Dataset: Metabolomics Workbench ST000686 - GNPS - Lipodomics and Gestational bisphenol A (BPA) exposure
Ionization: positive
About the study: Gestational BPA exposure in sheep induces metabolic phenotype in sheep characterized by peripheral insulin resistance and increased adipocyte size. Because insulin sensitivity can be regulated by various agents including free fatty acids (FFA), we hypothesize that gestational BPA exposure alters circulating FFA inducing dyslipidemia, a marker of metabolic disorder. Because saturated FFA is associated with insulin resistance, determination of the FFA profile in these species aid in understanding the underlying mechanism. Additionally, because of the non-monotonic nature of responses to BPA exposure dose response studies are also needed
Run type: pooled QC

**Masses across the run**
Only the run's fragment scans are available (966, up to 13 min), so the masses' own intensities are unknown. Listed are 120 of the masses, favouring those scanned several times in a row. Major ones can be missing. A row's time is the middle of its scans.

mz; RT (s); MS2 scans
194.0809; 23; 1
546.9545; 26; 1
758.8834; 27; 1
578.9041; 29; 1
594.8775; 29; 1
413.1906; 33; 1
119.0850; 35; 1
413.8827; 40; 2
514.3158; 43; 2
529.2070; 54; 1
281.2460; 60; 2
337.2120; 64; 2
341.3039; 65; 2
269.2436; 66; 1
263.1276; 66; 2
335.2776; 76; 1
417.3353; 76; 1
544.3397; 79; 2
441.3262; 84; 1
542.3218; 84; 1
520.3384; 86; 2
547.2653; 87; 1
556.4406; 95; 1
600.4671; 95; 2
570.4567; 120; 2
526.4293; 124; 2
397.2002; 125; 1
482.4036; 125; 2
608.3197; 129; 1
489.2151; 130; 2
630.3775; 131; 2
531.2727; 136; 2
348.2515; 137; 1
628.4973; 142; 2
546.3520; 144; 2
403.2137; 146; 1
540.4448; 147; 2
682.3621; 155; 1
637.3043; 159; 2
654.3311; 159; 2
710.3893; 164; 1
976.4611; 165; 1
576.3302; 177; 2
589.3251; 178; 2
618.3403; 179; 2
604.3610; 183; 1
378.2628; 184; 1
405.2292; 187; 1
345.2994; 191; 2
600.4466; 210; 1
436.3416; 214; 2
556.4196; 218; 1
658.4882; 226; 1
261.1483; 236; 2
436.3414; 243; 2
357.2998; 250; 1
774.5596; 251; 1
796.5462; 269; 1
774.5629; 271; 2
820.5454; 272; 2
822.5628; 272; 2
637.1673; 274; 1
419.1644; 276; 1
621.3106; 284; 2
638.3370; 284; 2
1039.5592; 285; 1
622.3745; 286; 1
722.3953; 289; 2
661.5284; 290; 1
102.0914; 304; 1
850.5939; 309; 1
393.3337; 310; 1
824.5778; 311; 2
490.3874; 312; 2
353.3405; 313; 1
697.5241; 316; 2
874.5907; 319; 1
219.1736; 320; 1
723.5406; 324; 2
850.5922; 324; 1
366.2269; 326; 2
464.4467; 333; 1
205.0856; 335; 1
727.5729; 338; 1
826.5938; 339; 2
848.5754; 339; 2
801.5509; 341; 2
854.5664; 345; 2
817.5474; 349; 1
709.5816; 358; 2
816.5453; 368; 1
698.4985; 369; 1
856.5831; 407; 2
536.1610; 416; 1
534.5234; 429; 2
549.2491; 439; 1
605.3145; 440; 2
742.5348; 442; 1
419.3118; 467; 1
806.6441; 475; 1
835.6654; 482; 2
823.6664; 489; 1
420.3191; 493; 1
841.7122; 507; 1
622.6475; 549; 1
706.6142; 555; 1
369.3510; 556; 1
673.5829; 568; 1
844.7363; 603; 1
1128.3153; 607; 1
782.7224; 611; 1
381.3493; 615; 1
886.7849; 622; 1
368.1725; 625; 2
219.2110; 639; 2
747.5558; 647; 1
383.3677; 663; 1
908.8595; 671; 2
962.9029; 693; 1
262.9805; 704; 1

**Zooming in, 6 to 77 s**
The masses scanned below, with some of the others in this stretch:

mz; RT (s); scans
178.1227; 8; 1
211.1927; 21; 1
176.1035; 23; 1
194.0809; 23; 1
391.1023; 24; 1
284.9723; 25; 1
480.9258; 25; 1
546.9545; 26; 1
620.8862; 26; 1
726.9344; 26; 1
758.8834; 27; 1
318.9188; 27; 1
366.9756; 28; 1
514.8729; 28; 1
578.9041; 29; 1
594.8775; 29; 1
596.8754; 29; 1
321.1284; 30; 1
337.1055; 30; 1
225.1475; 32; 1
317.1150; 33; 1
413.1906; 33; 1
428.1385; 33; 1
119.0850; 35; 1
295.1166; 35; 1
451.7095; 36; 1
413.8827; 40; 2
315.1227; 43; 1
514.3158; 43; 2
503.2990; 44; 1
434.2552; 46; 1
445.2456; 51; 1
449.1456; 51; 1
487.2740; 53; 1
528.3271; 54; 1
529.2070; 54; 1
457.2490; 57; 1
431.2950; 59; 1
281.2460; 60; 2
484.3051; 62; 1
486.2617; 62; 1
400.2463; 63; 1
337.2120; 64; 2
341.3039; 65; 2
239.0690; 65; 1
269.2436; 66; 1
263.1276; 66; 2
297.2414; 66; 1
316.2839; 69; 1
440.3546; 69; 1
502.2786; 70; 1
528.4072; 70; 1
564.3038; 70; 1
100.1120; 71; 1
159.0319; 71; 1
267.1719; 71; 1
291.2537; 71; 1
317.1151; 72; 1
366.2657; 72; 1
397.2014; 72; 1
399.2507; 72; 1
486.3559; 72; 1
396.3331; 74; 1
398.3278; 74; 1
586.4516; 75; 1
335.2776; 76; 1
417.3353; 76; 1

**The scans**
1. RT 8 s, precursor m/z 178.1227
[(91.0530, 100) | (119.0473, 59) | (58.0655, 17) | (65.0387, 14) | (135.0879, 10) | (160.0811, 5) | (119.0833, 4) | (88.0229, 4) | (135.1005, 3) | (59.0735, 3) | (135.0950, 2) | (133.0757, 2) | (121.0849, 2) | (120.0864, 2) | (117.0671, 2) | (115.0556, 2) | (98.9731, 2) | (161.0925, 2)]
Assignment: Tentative formulas, best first: C11H16NO+ 0.81. Top candidate: [M+H]+ of C11H15NO. Assuming C11H16NO+: assigned product ions: 119.0473 C8H7O+, 91.0530 C7H7+, 65.0387 C5H5+, 58.0655 C3H8N+.

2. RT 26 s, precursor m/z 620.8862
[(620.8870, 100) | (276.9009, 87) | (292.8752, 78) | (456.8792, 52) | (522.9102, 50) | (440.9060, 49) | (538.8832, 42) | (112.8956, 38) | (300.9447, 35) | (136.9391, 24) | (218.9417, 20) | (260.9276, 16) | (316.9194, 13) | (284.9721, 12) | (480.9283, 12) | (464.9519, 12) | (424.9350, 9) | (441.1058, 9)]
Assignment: Likely inorganic or metal-containing ion. Estimated probability 0.80.

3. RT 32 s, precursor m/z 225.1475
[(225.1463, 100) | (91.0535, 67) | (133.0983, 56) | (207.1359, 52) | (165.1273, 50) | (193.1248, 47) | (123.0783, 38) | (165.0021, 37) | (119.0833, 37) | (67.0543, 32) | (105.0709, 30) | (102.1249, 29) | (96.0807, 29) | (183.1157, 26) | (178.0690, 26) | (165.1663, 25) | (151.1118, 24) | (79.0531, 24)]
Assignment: Ion formula C13H21O3+; adduct and structure open.

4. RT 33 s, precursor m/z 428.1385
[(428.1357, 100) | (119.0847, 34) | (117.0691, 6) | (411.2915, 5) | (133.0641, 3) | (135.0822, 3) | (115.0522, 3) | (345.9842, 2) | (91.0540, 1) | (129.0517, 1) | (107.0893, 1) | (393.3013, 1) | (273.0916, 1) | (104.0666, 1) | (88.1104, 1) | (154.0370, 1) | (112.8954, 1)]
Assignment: Not annotated.

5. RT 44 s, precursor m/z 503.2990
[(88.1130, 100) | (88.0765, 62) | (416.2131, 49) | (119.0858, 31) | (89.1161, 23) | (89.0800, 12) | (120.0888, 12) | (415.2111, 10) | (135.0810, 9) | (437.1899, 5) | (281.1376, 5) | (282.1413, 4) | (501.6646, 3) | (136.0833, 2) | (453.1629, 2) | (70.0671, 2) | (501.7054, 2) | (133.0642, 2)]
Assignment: Fragments with one fitting formula: 119.0858 C9H11+, 88.1130 C5H14N+, 88.0765 C4H10NO+.

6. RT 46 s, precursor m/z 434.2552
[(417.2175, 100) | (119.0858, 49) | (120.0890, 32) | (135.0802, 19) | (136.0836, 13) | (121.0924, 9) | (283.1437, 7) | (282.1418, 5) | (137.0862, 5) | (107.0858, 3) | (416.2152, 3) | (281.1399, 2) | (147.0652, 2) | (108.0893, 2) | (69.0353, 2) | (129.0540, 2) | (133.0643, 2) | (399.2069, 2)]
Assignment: Fragments with one fitting formula: 119.0858 C9H11+.

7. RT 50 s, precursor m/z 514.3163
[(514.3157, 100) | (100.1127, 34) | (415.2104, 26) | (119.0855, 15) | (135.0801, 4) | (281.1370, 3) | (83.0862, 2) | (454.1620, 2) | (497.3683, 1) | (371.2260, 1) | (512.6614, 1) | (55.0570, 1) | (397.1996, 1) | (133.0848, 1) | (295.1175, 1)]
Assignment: Tentative formulas, best first: C30H44NO6+ 0.25. Fragments with one fitting formula: 119.0855 C9H11+, 100.1127 C6H14N+, 83.0862 C6H11+.

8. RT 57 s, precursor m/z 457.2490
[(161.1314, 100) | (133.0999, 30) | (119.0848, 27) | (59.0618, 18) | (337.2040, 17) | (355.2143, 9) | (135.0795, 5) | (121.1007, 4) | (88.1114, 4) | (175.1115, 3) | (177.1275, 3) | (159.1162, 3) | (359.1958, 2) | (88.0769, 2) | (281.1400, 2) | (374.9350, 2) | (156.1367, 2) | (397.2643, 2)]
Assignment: Tentative formulas, best first: C29H33N2O3+ 0.12. Fragments with one fitting formula: 59.0618 C2H7N2+.

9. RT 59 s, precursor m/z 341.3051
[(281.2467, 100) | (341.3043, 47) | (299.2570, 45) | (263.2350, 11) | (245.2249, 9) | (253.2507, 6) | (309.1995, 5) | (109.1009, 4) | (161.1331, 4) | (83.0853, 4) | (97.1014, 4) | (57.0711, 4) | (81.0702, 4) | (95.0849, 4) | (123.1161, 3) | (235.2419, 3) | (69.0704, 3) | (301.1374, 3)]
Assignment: Ion C21H41O3+, likely [M+H]+ of C21H40O3; structure open. Estimated probability 0.74. Class: Fatty Acyls.
Peak assignments: 109.1009 C8H13+; 161.1331 C12H17+; 245.2249 C18H29+; 253.2507 C17H33O+ loss of C4H8O2; 263.2350 C18H31O+; 281.2467 C18H33O2+ loss of C3H8O; 299.2570 C18H35O3+ loss of C3H6; 341.3043 C21H41O3+ (precursor)

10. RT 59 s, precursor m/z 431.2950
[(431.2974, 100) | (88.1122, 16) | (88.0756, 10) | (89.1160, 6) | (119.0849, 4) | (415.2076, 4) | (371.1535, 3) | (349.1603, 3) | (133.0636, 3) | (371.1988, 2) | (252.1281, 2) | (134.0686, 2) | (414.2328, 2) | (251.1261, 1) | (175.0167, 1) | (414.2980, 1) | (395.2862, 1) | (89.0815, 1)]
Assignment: Best ion formula, uncertain: C21H44NaO7+. This ion alone may not settle the call.

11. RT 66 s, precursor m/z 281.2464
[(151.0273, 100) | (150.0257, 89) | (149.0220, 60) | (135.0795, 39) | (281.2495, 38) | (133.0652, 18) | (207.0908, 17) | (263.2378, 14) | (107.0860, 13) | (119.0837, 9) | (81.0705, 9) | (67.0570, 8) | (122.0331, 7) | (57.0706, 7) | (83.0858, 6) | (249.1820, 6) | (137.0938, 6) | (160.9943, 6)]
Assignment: Best ion formula, uncertain: C18H33O2+. This ion alone may not settle the call. Some main peaks are unassigned, so the spectrum may be mixed.

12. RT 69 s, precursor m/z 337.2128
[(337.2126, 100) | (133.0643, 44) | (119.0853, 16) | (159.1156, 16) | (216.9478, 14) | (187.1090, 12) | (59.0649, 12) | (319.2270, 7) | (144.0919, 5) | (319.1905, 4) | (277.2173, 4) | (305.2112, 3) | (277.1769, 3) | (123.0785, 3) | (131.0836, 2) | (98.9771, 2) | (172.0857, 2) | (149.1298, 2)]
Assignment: Ion formula C18H34KO3+; adduct and structure open. This ion alone may not settle the call.

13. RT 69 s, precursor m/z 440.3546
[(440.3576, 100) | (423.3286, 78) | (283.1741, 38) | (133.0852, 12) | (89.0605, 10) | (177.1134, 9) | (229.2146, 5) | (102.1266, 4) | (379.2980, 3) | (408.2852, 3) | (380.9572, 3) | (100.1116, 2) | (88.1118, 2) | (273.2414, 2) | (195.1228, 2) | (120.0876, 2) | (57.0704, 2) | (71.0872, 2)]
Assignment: [M+NH4]+ of C22H46O7; a weak lead is CCCCCCCCCCOCCOCCOCCOCCOCCOCCO or something close to it. Estimated probability 0.59. Class: Organooxygen compounds.
Peak assignments: 89.0605 C4H9O2+; 133.0852 C6H13O3+; 177.1134 C8H17O4+; 229.2146 C14H29O2+; 283.1741 C12H27O7+; 423.3286 C22H47O7+ loss of NH3; 440.3576 C22H50NO7+ (precursor)

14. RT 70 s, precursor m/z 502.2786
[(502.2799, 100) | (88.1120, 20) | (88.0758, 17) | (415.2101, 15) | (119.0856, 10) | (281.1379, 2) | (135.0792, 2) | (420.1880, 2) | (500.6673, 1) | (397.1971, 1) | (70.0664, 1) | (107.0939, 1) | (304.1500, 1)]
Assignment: Tentative formulas, best first: C28H40NO7+ 0.31. Fragments with one fitting formula: 119.0856 C9H11+, 88.1120 C5H14N+, 88.0758 C4H10NO+.

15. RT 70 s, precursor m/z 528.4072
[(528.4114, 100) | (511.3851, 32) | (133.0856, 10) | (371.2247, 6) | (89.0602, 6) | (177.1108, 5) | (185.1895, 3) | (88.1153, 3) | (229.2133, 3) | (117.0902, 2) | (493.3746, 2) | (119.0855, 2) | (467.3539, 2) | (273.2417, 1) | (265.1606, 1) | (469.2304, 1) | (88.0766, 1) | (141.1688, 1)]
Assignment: [M+NH4]+ of C26H54O9; a weak lead is CCCCCCCCCCOCCOCCOCCOCCOCCOCCOCCOCCO or something close to it. Estimated probability 0.55.
Peak assignments: 89.0602 C4H9O2+; 117.0902 C6H13O2+; 119.0855 C9H11+; 133.0856 C6H13O3+; 177.1108 C8H17O4+; 185.1895 C12H25O+; 229.2133 C14H29O2+; 273.2417 C16H33O3+; 371.2247 C16H35O9+; 467.3539 C24H51O8+ loss of C2H7NO; 493.3746 C26H53O8+ loss of H2O + NH3; 511.3851 C26H55O9+ loss of NH3; 528.4114 C26H58NO9+ (precursor)

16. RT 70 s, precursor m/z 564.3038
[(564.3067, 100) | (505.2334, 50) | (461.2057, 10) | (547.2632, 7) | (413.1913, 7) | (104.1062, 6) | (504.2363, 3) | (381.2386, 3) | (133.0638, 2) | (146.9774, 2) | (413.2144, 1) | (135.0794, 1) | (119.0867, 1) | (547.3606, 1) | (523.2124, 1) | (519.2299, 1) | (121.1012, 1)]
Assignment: A weak lead: LPC 20:5, C28H48NO7P, [M+Na]+. Estimated probability 0.66.
Peak assignments: 104.1062 C5H14NO+; 133.0638 C9H9O+; 461.2057 C23H35NaO6P+; 505.2334 C25H39NaO7P+ loss of C3H9N; 564.3067 C28H48NNaO7P+ (precursor)

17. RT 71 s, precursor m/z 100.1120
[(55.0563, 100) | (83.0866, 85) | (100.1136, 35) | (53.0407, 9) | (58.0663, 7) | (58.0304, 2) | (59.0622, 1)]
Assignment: Ion formula C6H14N+; adduct and structure open.

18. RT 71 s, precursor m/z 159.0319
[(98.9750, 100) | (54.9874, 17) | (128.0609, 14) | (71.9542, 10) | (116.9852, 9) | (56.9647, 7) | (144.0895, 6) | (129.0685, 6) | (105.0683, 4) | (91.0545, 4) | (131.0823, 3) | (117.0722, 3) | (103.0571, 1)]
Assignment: Likely inorganic or metal-containing ion. Estimated probability 0.80.

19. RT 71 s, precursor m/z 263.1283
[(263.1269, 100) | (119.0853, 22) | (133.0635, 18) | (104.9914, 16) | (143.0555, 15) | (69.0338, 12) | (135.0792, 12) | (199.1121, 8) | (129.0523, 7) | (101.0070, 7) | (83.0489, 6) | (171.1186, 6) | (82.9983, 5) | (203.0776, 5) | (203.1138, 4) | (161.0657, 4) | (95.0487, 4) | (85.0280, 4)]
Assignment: Ion formula C15H19O4+; adduct and structure open. This scan alone may not settle the call. Estimated probability 0.95.
Peak assignments: 69.0338 C4H5O+; 83.0489 C5H7O+; 85.0280 C4H5O2+; 95.0487 C6H7O+; 119.0853 C9H11+; 133.0635 C9H9O+; 135.0792 C9H11O+; 199.1121 C14H15O+ loss of CH2O2 + H2O; 263.1269 C15H19O4+ (precursor)

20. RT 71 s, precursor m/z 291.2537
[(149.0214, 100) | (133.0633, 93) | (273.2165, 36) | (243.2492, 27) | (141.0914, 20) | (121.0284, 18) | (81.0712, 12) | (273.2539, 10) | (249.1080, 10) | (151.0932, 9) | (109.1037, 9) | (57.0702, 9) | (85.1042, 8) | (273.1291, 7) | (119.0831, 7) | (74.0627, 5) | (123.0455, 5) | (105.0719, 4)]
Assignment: Best ion formula, uncertain: C16H35O4+. This spectrum alone may not be enough to confirm it.

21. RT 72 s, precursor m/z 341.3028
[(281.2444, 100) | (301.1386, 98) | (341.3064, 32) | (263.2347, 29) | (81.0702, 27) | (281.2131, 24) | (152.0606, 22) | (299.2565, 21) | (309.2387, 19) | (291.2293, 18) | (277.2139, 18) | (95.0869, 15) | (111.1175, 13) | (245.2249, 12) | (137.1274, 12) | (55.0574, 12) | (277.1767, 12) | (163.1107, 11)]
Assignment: Best ion formula, uncertain: C21H41O3+. This scan alone may not settle the call.

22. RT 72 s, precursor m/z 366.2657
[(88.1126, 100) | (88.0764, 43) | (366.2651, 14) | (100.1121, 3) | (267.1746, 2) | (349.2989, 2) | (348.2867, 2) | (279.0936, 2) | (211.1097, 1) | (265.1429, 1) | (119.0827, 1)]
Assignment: Best ion formula, uncertain: C21H36NO4+. Estimated probability 0.85.
Peak assignments: 88.0764 C4H10NO+; 88.1126 C5H14N+; 366.2651 C21H36NO4+ (precursor)

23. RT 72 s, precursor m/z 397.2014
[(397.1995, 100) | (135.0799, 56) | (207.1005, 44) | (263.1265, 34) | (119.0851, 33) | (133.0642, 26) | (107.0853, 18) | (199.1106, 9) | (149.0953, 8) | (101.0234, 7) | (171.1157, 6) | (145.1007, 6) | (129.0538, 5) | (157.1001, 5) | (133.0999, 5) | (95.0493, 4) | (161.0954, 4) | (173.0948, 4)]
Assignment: Best ion formula, uncertain: C24H29O5+. Estimated probability 0.58.
Structure candidates for C24H30O6 [M+H-H2O]+, most likely first: Dimethyldibenzylidene sorbitol, Cc1ccc(C2OC3COC(c4ccc(C)c(C)c4)OC3C(C(O)CO)O2)cc1C (0.10); Cc1cc(C)cc(C2OC3COC(c4cc(C)cc(C)c4)OC3C(C(O)CO)O2)c1 (0.03); none of these (0.87)
Peak assignments: 95.0493 C6H7O+; 101.0234 C4H5O3+; 107.0853 C8H11+; 119.0851 C9H11+; 129.0538 C6H9O3+; 133.0642 C9H9O+; 133.0999 C10H13+; 135.0799 C9H11O+; 145.1007 C11H13+; 149.0953 C10H13O+; 157.1001 C12H13+; 161.0954 C11H13O+; 171.1157 C13H15+; 173.0948 C12H13O+; 199.1106 C14H15O+; 207.1005 C12H15O3+; 263.1265 C15H19O4+; 397.1995 C24H29O5+ (precursor)

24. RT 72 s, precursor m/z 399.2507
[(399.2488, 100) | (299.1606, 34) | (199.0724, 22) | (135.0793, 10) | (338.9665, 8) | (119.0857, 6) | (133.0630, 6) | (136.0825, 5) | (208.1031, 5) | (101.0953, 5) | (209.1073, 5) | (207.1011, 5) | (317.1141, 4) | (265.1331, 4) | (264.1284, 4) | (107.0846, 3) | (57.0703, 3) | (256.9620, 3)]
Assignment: [M+H]+ of C18H39O7P; best candidate, uncertain: Tri(butoxyethyl)phosphate, CCCCOCCOP(=O)(OCCOCCCC)OCCOCCCC. Estimated probability 0.58. Class: Organic phosphoric acids and derivatives.
Structure candidates for C18H39O7P [M+H]+, most likely first: Tri(butoxyethyl)phosphate, CCCCOCCOP(=O)(OCCOCCCC)OCCOCCCC (0.75); tris[1-(2-methylpropoxy)ethyl] phosphate, CC(C)COC(C)OP(=O)(OC(C)OCC(C)C)OC(C)OCC(C)C (0.04); none of these (0.21)
Peak assignments: 57.0703 C4H9+; 101.0953 C6H13O+; 107.0846 C8H11+; 119.0857 C9H11+; 133.0630 C9H9O+; 135.0793 C9H11O+; 199.0724 C6H16O5P+; 207.1011 C12H15O3+; 299.1606 C12H28O6P+; 399.2488 C18H40O7P+ (precursor)

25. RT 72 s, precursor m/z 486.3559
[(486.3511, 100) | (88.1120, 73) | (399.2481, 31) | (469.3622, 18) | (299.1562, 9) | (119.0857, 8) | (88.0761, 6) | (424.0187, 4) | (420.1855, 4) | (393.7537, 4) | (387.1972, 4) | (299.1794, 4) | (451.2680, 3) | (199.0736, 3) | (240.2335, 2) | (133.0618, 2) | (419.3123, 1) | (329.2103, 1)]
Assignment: [2M+NH4]+ of C15H22O2; best candidate, uncertain: 3,5-Ditert-butyl-4-hydroxybenzaldehyde, CC(C)(C)c1cc(C=O)cc(C(C)(C)C)c1O. This ion alone may not settle the call. Estimated probability 0.52.
Peak assignments: 88.0761 C4H10NO+; 88.1120 C5H14N+; 119.0857 C9H11+; 399.2481 C25H35O4+ loss of C5H13N; 486.3511 C30H48NO4+ (precursor)

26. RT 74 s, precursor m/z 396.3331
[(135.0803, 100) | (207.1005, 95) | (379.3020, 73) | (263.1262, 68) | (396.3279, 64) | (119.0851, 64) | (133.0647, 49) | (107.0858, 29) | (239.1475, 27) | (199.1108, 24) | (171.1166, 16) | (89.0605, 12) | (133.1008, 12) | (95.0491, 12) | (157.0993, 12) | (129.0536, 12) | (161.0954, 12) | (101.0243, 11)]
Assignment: Ion C20H46NO6+, likely [M+NH4]+ of C20H42O6; structure open. Estimated probability 0.80.
Structure candidates for C20H42O6 [M+NH4]+, most likely first: 2-[2-[2-[2-(2-decoxyethoxy)ethoxy]ethoxy]ethoxy]ethanol, CCCCCCCCCCOCCOCCOCCOCCOCCO (0.47); none of these (0.53)
Peak assignments: 89.0605 C4H9O2+; 95.0491 C6H7O+; 101.0243 C4H5O3+; 107.0858 C8H11+; 119.0851 C9H11+; 129.0536 C6H9O3+; 133.0647 C9H9O+; 133.1008 C10H13+; 135.0803 C9H11O+; 157.0993 C12H13+; 161.0954 C11H13O+; 171.1166 C13H15+; 239.1475 C10H23O6+; 379.3020 C20H43O6+ loss of NH3; 396.3279 C20H46NO6+ (precursor)

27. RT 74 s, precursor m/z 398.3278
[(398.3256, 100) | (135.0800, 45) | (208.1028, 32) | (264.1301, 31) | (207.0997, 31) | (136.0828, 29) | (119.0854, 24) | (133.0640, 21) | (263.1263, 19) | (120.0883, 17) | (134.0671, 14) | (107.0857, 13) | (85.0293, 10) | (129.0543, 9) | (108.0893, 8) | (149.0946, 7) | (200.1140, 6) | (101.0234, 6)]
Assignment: Best ion formula, uncertain: C23H44NO4+.

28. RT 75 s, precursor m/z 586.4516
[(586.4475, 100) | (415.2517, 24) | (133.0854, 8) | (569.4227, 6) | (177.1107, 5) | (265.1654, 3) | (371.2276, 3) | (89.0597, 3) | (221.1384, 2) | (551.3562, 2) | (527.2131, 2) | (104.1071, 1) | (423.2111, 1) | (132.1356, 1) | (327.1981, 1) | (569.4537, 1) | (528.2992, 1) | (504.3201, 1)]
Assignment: [M+NH4]+ of C29H60O10; a weak lead is CCCCCCCCCCCOCCOCCOCCOCCOCCOCCOCCOCCOCCO or something close to it. Estimated probability 0.50.
Structure candidates for C29H60O10 [M+NH4]+, most likely first: CCCCCCCCCCCOCCOCCOCCOCCOCCOCCOCCOCCOCCO (0.24); CCCCCCCCCC(C)OCCOCCOCCOCCOCCOCCOCCOCCOCCO (in silico) (0.05); none of these (0.71)
Peak assignments: 89.0597 C4H9O2+; 133.0854 C6H13O3+; 177.1107 C8H17O4+; 221.1384 C10H21O5+; 265.1654 C12H25O6+; 371.2276 C16H35O9+; 415.2517 C18H39O10+; 569.4227 C29H61O10+ loss of NH3; 586.4475 C29H64NO10+ (precursor)

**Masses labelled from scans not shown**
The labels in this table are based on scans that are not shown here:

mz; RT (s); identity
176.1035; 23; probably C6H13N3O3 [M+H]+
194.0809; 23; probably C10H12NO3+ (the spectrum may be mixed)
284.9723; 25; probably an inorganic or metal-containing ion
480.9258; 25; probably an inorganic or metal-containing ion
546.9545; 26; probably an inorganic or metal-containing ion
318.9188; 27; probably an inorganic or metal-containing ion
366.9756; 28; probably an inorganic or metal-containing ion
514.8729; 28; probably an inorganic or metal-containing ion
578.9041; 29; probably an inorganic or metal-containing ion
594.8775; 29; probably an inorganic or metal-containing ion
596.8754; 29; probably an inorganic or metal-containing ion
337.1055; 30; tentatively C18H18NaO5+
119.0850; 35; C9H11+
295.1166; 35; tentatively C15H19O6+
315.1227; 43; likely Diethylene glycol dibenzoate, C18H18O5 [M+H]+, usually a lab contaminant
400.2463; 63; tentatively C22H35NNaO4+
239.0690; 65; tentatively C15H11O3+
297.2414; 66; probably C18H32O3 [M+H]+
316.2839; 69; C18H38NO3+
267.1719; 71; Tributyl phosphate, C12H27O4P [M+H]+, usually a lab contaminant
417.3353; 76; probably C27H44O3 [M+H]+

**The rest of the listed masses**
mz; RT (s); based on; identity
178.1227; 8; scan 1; not assigned
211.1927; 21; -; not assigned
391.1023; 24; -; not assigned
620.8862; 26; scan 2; probably an inorganic or metal-containing ion
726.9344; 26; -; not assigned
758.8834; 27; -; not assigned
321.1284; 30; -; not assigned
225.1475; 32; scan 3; probably C13H21O3+
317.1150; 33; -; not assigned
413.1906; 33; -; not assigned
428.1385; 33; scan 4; not assigned
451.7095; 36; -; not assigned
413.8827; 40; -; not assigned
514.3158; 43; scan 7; not assigned
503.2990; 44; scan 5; not assigned
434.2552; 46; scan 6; not assigned
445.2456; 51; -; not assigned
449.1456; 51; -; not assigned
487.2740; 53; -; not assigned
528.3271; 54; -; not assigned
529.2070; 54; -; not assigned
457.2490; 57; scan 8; not assigned
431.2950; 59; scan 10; tentatively C21H44NaO7+
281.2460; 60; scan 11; tentatively C18H33O2+ (the spectrum may be mixed)
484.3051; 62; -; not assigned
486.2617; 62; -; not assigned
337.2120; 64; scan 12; probably C18H34KO3+
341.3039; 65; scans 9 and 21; probably C21H40O3 [M+H]+
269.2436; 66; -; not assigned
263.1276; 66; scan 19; probably C15H19O4+
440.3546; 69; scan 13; tentatively CCCCCCCCCCOCCOCCOCCOCCOCCOCCO or an isomer, C22H46O7 [M+NH4]+, usually a lab contaminant
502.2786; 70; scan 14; not assigned
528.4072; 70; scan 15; tentatively CCCCCCCCCCOCCOCCOCCOCCOCCOCCOCCOCCO or an isomer, C26H54O9 [M+NH4]+, usually a lab contaminant
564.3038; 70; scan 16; tentatively LPC 20:5, C28H48NO7P [M+Na]+
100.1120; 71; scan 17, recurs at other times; probably C6H14N+ (perhaps background, or a peak's tail)
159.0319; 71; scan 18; probably an inorganic or metal-containing ion
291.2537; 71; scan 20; tentatively C16H35O4+
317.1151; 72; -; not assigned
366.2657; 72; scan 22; tentatively C21H36NO4+
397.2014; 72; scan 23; tentatively C24H29O5+
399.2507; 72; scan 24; tentatively Tri(butoxyethyl)phosphate, C18H39O7P [M+H]+, usually a lab contaminant
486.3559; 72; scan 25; tentatively 3,5-Ditert-butyl-4-hydroxybenzaldehyde, C15H22O2 [2M+NH4]+, usually a lab contaminant
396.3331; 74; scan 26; probably C20H42O6 [M+NH4]+
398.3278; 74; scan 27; tentatively C23H44NO4+
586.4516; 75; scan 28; tentatively CCCCCCCCCCCOCCOCCOCCOCCOCCOCCOCCOCCOCCO or an isomer, C29H60O10 [M+NH4]+, usually a lab contaminant
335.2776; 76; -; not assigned